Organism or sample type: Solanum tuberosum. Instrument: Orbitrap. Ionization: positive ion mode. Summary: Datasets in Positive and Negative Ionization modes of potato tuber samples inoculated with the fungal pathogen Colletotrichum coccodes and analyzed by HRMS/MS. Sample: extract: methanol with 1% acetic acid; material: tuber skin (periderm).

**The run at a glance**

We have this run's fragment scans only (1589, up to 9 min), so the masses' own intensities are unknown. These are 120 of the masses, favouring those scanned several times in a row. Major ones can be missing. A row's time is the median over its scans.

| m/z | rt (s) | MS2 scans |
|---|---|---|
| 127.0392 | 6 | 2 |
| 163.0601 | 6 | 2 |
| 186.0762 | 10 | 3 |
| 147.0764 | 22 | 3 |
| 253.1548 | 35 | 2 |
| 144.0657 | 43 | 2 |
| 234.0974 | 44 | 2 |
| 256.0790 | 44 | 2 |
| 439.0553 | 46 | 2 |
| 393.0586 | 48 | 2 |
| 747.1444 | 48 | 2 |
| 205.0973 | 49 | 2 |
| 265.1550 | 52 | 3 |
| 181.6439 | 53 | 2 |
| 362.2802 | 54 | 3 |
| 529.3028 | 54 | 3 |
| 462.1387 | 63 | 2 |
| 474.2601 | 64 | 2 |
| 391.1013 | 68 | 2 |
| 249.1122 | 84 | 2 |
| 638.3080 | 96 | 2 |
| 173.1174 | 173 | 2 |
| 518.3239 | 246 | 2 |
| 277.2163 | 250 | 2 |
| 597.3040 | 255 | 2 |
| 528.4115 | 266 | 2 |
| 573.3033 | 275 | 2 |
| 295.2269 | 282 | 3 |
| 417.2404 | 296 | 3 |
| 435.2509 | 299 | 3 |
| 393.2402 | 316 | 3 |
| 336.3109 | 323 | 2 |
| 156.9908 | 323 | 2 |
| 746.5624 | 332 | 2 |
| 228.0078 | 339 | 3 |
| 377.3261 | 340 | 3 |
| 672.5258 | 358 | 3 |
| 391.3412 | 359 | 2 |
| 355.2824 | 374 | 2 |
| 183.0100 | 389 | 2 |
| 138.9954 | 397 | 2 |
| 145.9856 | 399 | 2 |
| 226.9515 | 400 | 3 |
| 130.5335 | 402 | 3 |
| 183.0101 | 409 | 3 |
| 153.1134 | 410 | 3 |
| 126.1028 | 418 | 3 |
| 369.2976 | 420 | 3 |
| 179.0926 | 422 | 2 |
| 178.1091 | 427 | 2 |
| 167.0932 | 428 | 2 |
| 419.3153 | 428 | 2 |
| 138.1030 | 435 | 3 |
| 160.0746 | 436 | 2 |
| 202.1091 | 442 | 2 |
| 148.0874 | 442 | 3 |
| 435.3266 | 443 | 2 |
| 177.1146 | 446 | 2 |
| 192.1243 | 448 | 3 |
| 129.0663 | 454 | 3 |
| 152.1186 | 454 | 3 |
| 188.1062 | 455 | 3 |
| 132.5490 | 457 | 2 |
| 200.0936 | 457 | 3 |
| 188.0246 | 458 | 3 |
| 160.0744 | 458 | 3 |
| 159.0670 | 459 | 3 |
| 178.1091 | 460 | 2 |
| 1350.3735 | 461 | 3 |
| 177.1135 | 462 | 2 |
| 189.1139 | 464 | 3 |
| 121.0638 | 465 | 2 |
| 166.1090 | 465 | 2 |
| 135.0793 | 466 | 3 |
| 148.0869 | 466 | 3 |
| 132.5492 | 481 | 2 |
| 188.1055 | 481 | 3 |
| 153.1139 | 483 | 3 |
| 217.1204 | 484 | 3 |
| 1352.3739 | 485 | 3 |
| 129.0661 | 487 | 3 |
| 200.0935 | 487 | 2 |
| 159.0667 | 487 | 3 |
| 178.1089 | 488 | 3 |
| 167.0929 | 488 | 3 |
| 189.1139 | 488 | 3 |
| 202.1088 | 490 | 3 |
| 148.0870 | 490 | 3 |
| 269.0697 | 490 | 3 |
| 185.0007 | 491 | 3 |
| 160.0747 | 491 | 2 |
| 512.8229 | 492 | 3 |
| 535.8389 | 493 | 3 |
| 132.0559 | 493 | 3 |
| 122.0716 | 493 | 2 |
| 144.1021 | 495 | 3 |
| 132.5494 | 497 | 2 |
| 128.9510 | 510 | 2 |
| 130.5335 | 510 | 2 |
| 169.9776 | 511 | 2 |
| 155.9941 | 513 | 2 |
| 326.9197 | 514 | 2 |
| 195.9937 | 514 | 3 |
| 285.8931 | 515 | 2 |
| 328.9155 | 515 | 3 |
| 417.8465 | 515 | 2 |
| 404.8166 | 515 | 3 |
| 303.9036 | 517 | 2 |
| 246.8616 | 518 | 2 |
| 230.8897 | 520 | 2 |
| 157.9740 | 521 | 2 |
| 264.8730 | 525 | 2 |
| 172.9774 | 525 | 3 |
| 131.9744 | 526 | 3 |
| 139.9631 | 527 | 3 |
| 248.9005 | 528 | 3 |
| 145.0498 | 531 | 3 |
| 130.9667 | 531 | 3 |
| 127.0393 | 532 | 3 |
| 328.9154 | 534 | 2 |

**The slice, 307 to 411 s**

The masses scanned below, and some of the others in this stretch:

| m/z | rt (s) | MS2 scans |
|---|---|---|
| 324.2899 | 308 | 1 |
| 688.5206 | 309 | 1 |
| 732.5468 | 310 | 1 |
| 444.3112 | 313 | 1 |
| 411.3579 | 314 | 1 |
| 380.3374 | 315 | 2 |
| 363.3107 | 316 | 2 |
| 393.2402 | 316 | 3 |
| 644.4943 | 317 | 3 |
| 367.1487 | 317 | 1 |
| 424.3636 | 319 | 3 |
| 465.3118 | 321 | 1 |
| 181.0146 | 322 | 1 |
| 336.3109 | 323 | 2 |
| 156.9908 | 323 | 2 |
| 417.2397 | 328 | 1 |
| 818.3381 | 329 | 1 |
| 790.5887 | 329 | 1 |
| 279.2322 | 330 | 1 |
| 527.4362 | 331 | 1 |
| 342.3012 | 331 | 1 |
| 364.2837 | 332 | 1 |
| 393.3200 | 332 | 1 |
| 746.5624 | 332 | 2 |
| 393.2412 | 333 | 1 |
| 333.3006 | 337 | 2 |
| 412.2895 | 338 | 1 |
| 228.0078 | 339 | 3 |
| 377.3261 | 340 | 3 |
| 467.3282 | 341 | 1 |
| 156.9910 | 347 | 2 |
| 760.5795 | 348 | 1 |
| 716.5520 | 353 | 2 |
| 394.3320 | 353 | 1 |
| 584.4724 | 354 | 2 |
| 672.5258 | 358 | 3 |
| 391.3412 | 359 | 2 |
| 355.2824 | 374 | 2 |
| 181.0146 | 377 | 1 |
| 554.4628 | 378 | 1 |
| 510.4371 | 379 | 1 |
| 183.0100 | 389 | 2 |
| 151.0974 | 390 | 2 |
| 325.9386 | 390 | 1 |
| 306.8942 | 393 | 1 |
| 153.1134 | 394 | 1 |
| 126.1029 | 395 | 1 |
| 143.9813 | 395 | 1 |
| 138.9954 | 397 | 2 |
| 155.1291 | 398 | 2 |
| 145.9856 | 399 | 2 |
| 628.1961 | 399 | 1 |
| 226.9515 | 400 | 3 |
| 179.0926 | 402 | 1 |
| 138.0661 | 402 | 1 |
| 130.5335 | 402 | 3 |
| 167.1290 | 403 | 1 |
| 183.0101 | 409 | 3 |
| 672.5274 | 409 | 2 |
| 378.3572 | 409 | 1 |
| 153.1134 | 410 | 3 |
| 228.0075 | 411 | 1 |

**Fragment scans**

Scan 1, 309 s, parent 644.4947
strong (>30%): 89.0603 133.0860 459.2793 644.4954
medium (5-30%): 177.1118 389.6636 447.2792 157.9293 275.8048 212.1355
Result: Ion C32H70NO11+, likely [M+NH4]+ of C32H66O11; structure open. Likely class: Organooxygen compounds.
Ranked candidates for C32H66O11 [M+NH4]+: CCCCCCCCCCCCOCCOCCOCCOCCOCCOCCOCCOCCOCCOCCO: 0.37; CC(C)CC(C)CC(CC(C)C)OCCOCCOCCOCCOCCOCCOCCOCCOCCOCCO: 0.06; CCCCCCCCCCC(C)OCCOCCOCCOCCOCCOCCOCCOCCOCCOCCO (in silico): 0.04; something else: 0.53
Fragment ions: 644.4954 C32H70NO11+ (precursor); 177.1118 C8H17O4+; 133.0860 C6H13O3+; 89.0603 C4H9O2+

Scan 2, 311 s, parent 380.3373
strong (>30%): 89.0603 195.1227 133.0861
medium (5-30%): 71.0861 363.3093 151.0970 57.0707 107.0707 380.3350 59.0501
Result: [M+NH4]+ of C20H42O5; a weak lead is 3,6,9,12-Tetraoxatetracosan-1-ol, CCCCCCCCCCCCOCCOCCOCCOCCO or something close to it. Likely class: Organooxygen compounds.
Fragment ions: 380.3350 C20H46NO5+ (precursor); 195.1227 C8H19O5+; 151.0970 C6H15O4+; 107.0707 C4H11O3+; 71.0861 C5H11+; 59.0501 C3H7O+; 57.0707 C4H9+

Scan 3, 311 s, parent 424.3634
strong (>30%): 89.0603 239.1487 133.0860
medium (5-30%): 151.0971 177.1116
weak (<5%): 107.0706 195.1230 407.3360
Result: [M+NH4]+ of C22H46O6; probably Laureth-5, CCCCCCCCCCCCOCCOCCOCCOCCOCCO or a near isomer. Likely class: Organooxygen compounds.
Ranked candidates for C22H46O6 [M+NH4]+: Laureth-5, CCCCCCCCCCCCOCCOCCOCCOCCOCCO: 0.49; CCCCCCCCCCC(C)OCCOCCOCCOCCOCCO: 0.17; CCCCCCCCCC(CC)OCCOCCOCCOCCOCCO: 0.09; CCCCCCCC(CCCC)OCCOCCOCCOCCOCCO: 0.04; something else: 0.21
Fragment ions: 239.1487 C10H23O6+; 195.1230 C8H19O5+; 151.0971 C6H15O4+; 107.0706 C4H11O3+

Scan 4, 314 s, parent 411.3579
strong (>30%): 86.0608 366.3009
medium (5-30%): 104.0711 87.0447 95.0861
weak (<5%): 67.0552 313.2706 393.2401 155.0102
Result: Formula C24H46N2O3 ([M+H]+), rings plus double bonds: 3. No structure assigned.
Fragment ions: 366.3009 C22H40NO3+; 104.0711 C4H10NO2+; 95.0861 C7H11+; 87.0447 C4H7O2+; 86.0608 C4H8NO+; 67.0552 C5H7+

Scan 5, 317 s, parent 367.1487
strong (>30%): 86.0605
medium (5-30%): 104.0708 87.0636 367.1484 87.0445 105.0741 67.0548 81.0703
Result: Ranked ion formulas (unconfirmed): C21H23N2O2S+, score 0.11. By mass alone: 104.0708 C4H10NO2+, 87.0445 C4H7O2+, 86.0605 C4H8NO+, 81.0703 C6H9+, 67.0548 C5H7+.

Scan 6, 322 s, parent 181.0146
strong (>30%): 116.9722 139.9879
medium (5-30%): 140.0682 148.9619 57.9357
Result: Likely inorganic or metal-containing ion.

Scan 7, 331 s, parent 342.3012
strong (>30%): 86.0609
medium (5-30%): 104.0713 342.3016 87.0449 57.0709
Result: [M+H]+ of C20H39NO3; a weak lead is GABA-C16:0, CCCCCCCCCCCCCCCC(=O)NCCCC(=O)O or something close to it. Likely class: Fatty Acyls.
Fragment ions: 342.3016 C20H40NO3+ (precursor); 104.0713 C4H10NO2+; 87.0449 C4H7O2+; 86.0609 C4H8NO+; 57.0709 C4H9+

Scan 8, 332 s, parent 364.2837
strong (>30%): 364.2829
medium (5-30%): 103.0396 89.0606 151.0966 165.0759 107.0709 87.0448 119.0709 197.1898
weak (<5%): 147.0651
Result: Comes out with scan 7, and together they fit one molecule, C20H39NO3, as [M+H]+ there and [M+Na]+ here. [M+Na]+ of C20H39NO3; a weak lead is GABA-C16:0, CCCCCCCCCCCCCCCC(=O)NCCCC(=O)O or something close to it. This ion alone may not settle the call.
Fragment ions: 364.2829 C20H39NNaO3+ (precursor); 197.1898 C13H25O+; 119.0709 C5H11O3+; 107.0709 C4H11O3+; 103.0396 C4H7O3+; 87.0448 C4H7O2+

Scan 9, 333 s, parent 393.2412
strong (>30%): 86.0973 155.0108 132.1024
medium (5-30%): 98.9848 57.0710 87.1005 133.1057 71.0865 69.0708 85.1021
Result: By mass alone: 132.1024 C6H14NO2+, 86.0973 C5H12N+.

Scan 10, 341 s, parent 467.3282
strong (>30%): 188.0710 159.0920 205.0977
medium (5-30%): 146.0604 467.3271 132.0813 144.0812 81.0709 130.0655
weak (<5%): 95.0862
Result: A weak lead: FA 18:2 amide of tryptophan, C29H42N2O3, [M+H]+.
Fragment ions: 467.3271 C29H43N2O3+ (precursor); 205.0977 C11H13N2O2+; 188.0710 C11H10NO2+; 159.0920 C10H11N2+; 146.0604 C9H8NO+; 144.0812 C10H10N+; 132.0813 C9H10N+; 130.0655 C9H8N+; 95.0862 C7H11+; 81.0709 C6H9+

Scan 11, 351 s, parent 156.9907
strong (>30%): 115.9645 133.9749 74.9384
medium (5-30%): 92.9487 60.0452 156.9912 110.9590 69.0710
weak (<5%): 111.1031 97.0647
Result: Likely inorganic or metal-containing ion.

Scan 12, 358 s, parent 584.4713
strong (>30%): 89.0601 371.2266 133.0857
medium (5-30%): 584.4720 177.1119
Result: [M+NH4]+ of C30H62O9; a weak lead is CCCCCCCCCCCCCCOCCOCCOCCOCCOCCOCCOCCOCCO or something close to it. Likely class: Organooxygen compounds.
Fragment ions: 584.4720 C30H66NO9+ (precursor); 177.1119 C8H17O4+; 133.0857 C6H13O3+; 89.0601 C4H9O2+

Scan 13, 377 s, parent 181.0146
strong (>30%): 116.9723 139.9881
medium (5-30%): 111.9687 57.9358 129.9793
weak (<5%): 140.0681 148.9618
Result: Likely inorganic or metal-containing ion.

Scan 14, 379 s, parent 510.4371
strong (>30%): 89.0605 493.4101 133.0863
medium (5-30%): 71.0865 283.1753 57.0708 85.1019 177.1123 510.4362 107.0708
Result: [M+NH4]+ of C27H56O7; a weak lead is CCCCCCCCCCCCCCCOCCOCCOCCOCCOCCOCCO or something close to it. Likely class: Organooxygen compounds.
Fragment ions: 510.4362 C27H60NO7+ (precursor); 493.4101 C27H57O7+; 283.1753 C12H27O7+; 107.0708 C4H11O3+; 85.1019 C6H13+; 71.0865 C5H11+; 57.0708 C4H9+

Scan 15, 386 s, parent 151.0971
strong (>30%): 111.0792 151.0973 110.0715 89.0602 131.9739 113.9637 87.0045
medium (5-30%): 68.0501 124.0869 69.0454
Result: Best ion formula, uncertain: C7H11N4+.
Fragment ions: 151.0973 C7H11N4+ (precursor); 124.0869 C6H10N3+; 110.0715 C5H8N3+; 69.0454 C3H5N2+; 68.0501 C4H6N+

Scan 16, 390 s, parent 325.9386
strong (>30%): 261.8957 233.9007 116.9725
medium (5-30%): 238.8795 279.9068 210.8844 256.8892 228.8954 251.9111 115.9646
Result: Likely inorganic or metal-containing ion.

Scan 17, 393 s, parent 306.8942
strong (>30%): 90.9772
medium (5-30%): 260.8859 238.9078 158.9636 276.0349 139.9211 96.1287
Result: Likely inorganic or metal-containing ion.

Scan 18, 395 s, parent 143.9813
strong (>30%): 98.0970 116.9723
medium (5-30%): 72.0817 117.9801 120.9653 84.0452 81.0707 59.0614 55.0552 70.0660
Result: Not annotated.

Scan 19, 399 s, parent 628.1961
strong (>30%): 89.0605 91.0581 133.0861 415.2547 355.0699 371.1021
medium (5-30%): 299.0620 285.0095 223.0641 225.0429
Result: Likely siloxane background ion. This scan alone may not settle the call.

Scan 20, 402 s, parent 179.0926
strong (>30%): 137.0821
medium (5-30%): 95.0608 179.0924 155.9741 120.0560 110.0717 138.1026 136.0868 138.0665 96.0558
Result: Ion C8H11N4O+, likely [M+H]+ of C8H10N4O; structure open.
Ranked candidates for C8H10N4O [M+H]+: CC(=O)Nc1c(C#N)c(C)nn1C (in silico): 0.11; something else: 0.89
Fragment ions: 179.0924 C8H11N4O+ (precursor); 138.0665 C6H8N3O+; 137.0821 C6H9N4+; 136.0868 C7H10N3+; 120.0560 C6H6N3+; 110.0717 C5H8N3+; 96.0558 C4H6N3+; 95.0608 C5H7N2+

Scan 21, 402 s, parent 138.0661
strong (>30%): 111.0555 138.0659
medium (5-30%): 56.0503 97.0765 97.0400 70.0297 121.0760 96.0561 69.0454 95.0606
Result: Ion C6H8N3O+, likely [M+H]+ of C6H7N3O; structure open.
Ranked candidates for C6H7N3O [M+H]+: N,N-bis(cyanomethyl)acetamide, CC(=O)N(CC#N)CC#N: 0.11; 2-[cyanomethyl(2-oxoethyl)amino]acetonitrile, N#CCN(CC#N)CC=O: 0.04; something else: 0.85
Fragment ions: 138.0659 C6H8N3O+ (precursor); 111.0555 C5H7N2O+; 97.0400 C4H5N2O+; 96.0561 C4H6N3+; 95.0606 C5H7N2+; 70.0297 C3H4NO+; 69.0454 C3H5N2+; 56.0503 C3H6N+

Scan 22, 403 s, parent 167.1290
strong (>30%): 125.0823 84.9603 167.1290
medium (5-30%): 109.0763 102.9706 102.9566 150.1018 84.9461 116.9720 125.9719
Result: Composition C8H15N4+; not identified further.

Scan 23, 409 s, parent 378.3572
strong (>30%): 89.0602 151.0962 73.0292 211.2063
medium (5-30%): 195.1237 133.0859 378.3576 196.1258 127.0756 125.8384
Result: Best ion formula, uncertain: C21H48NO4+.
Ranked candidates for C21H44O4 [M+NH4]+: 2-[2-(2-pentadecoxyethoxy)ethoxy]ethanol, CCCCCCCCCCCCCCCOCCOCCOCCO: 0.28; something else: 0.72
Fragment ions: 378.3576 C21H48NO4+ (precursor); 151.0962 C6H15O4+; 127.0756 C7H11O2+; 73.0292 C3H5O2+

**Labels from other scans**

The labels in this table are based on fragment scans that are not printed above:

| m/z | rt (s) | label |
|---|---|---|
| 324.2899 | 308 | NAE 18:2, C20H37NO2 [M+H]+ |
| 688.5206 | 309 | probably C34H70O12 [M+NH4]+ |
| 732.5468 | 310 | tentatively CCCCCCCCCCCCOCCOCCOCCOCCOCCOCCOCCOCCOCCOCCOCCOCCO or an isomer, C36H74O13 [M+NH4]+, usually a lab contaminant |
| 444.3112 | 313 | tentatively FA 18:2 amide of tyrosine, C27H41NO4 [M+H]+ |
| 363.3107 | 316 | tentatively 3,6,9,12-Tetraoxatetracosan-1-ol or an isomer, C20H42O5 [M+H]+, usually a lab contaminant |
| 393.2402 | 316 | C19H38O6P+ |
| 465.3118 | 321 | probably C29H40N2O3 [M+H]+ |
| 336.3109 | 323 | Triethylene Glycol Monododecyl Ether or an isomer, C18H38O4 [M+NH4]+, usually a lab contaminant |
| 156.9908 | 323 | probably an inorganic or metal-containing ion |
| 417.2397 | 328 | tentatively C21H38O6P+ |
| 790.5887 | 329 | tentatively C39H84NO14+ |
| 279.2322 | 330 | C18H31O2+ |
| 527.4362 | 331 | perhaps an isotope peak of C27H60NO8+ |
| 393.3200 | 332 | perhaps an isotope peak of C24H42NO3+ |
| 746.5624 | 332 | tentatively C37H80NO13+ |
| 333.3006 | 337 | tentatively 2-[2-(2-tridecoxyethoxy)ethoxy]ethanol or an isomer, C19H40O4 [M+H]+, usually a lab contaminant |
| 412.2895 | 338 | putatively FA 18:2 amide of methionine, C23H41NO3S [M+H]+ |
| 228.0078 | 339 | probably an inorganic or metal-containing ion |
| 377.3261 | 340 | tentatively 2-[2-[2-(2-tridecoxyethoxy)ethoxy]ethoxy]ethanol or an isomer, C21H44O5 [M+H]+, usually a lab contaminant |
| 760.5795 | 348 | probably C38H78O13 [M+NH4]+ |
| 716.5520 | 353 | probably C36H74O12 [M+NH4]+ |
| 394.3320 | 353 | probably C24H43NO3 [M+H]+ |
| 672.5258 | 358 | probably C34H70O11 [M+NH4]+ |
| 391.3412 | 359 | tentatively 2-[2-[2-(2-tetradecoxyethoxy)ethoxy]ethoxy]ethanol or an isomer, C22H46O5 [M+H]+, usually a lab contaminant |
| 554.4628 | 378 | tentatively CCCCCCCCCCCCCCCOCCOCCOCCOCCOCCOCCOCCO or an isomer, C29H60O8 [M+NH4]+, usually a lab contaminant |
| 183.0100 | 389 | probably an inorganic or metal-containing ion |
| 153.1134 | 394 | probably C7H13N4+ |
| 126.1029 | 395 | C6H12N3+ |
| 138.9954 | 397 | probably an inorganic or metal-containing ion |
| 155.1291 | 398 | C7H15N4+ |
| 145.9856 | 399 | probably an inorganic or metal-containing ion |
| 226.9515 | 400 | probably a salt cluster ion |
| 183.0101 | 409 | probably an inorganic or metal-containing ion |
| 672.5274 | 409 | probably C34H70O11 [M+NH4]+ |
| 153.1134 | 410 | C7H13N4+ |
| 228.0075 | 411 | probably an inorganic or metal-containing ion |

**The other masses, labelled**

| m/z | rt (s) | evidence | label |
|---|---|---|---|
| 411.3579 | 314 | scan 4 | probably C24H46N2O3 [M+H]+ |
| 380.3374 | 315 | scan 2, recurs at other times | tentatively 3,6,9,12-Tetraoxatetracosan-1-ol or an isomer, C20H42O5 [M+NH4]+, usually a lab contaminant (perhaps background, or a peak's tail) |
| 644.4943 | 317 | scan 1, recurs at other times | probably C32H66O11 [M+NH4]+ (perhaps background, or a peak's tail) |
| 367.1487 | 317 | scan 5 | not assigned |
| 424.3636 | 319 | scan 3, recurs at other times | likely Laureth-5 or an isomer, C22H46O6 [M+NH4]+, usually a lab contaminant (perhaps background, or a peak's tail) |
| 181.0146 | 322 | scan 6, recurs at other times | probably an inorganic or metal-containing ion (perhaps background, or a peak's tail) |
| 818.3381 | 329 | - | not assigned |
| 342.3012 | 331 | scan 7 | tentatively GABA-C16:0 or an isomer, C20H39NO3 [M+H]+ |
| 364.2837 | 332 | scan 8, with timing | probably [M+Na]+ of the molecule that gives 342.3012 (tentatively GABA-C16:0 or an isomer) |
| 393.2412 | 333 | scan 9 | not assigned |
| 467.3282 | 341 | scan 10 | tentatively FA 18:2 amide of tryptophan, C29H42N2O3 [M+H]+ |
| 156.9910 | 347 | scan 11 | probably an inorganic or metal-containing ion |
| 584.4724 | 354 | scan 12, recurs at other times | tentatively CCCCCCCCCCCCCCOCCOCCOCCOCCOCCOCCOCCOCCO or an isomer, C30H62O9 [M+NH4]+, usually a lab contaminant (perhaps background, or a peak's tail) |
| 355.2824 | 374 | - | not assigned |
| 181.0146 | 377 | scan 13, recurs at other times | probably an inorganic or metal-containing ion (perhaps background, or a peak's tail) |
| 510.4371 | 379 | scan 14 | tentatively CCCCCCCCCCCCCCCOCCOCCOCCOCCOCCOCCO or an isomer, C27H56O7 [M+NH4]+, usually a lab contaminant |
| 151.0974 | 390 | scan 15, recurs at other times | tentatively C7H11N4+ (perhaps background, or a peak's tail) |
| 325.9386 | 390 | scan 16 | probably an inorganic or metal-containing ion |
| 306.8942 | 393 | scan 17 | probably an inorganic or metal-containing ion |
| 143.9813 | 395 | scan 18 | not assigned |
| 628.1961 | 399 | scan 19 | probably a siloxane background ion |
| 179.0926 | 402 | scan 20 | probably C8H10N4O [M+H]+ |
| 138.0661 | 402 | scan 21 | probably C6H7N3O [M+H]+ |
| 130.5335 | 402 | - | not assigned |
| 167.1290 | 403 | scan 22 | probably C8H15N4+ |
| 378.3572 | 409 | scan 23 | tentatively C21H48NO4+ |

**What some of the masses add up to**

- At 331 s, 2 masses probably come from one molecule, tentatively GABA-C16:0 or an isomer (C20H39NO3): 342.3012 [M+H]+ and 364.2837 [M+Na]+.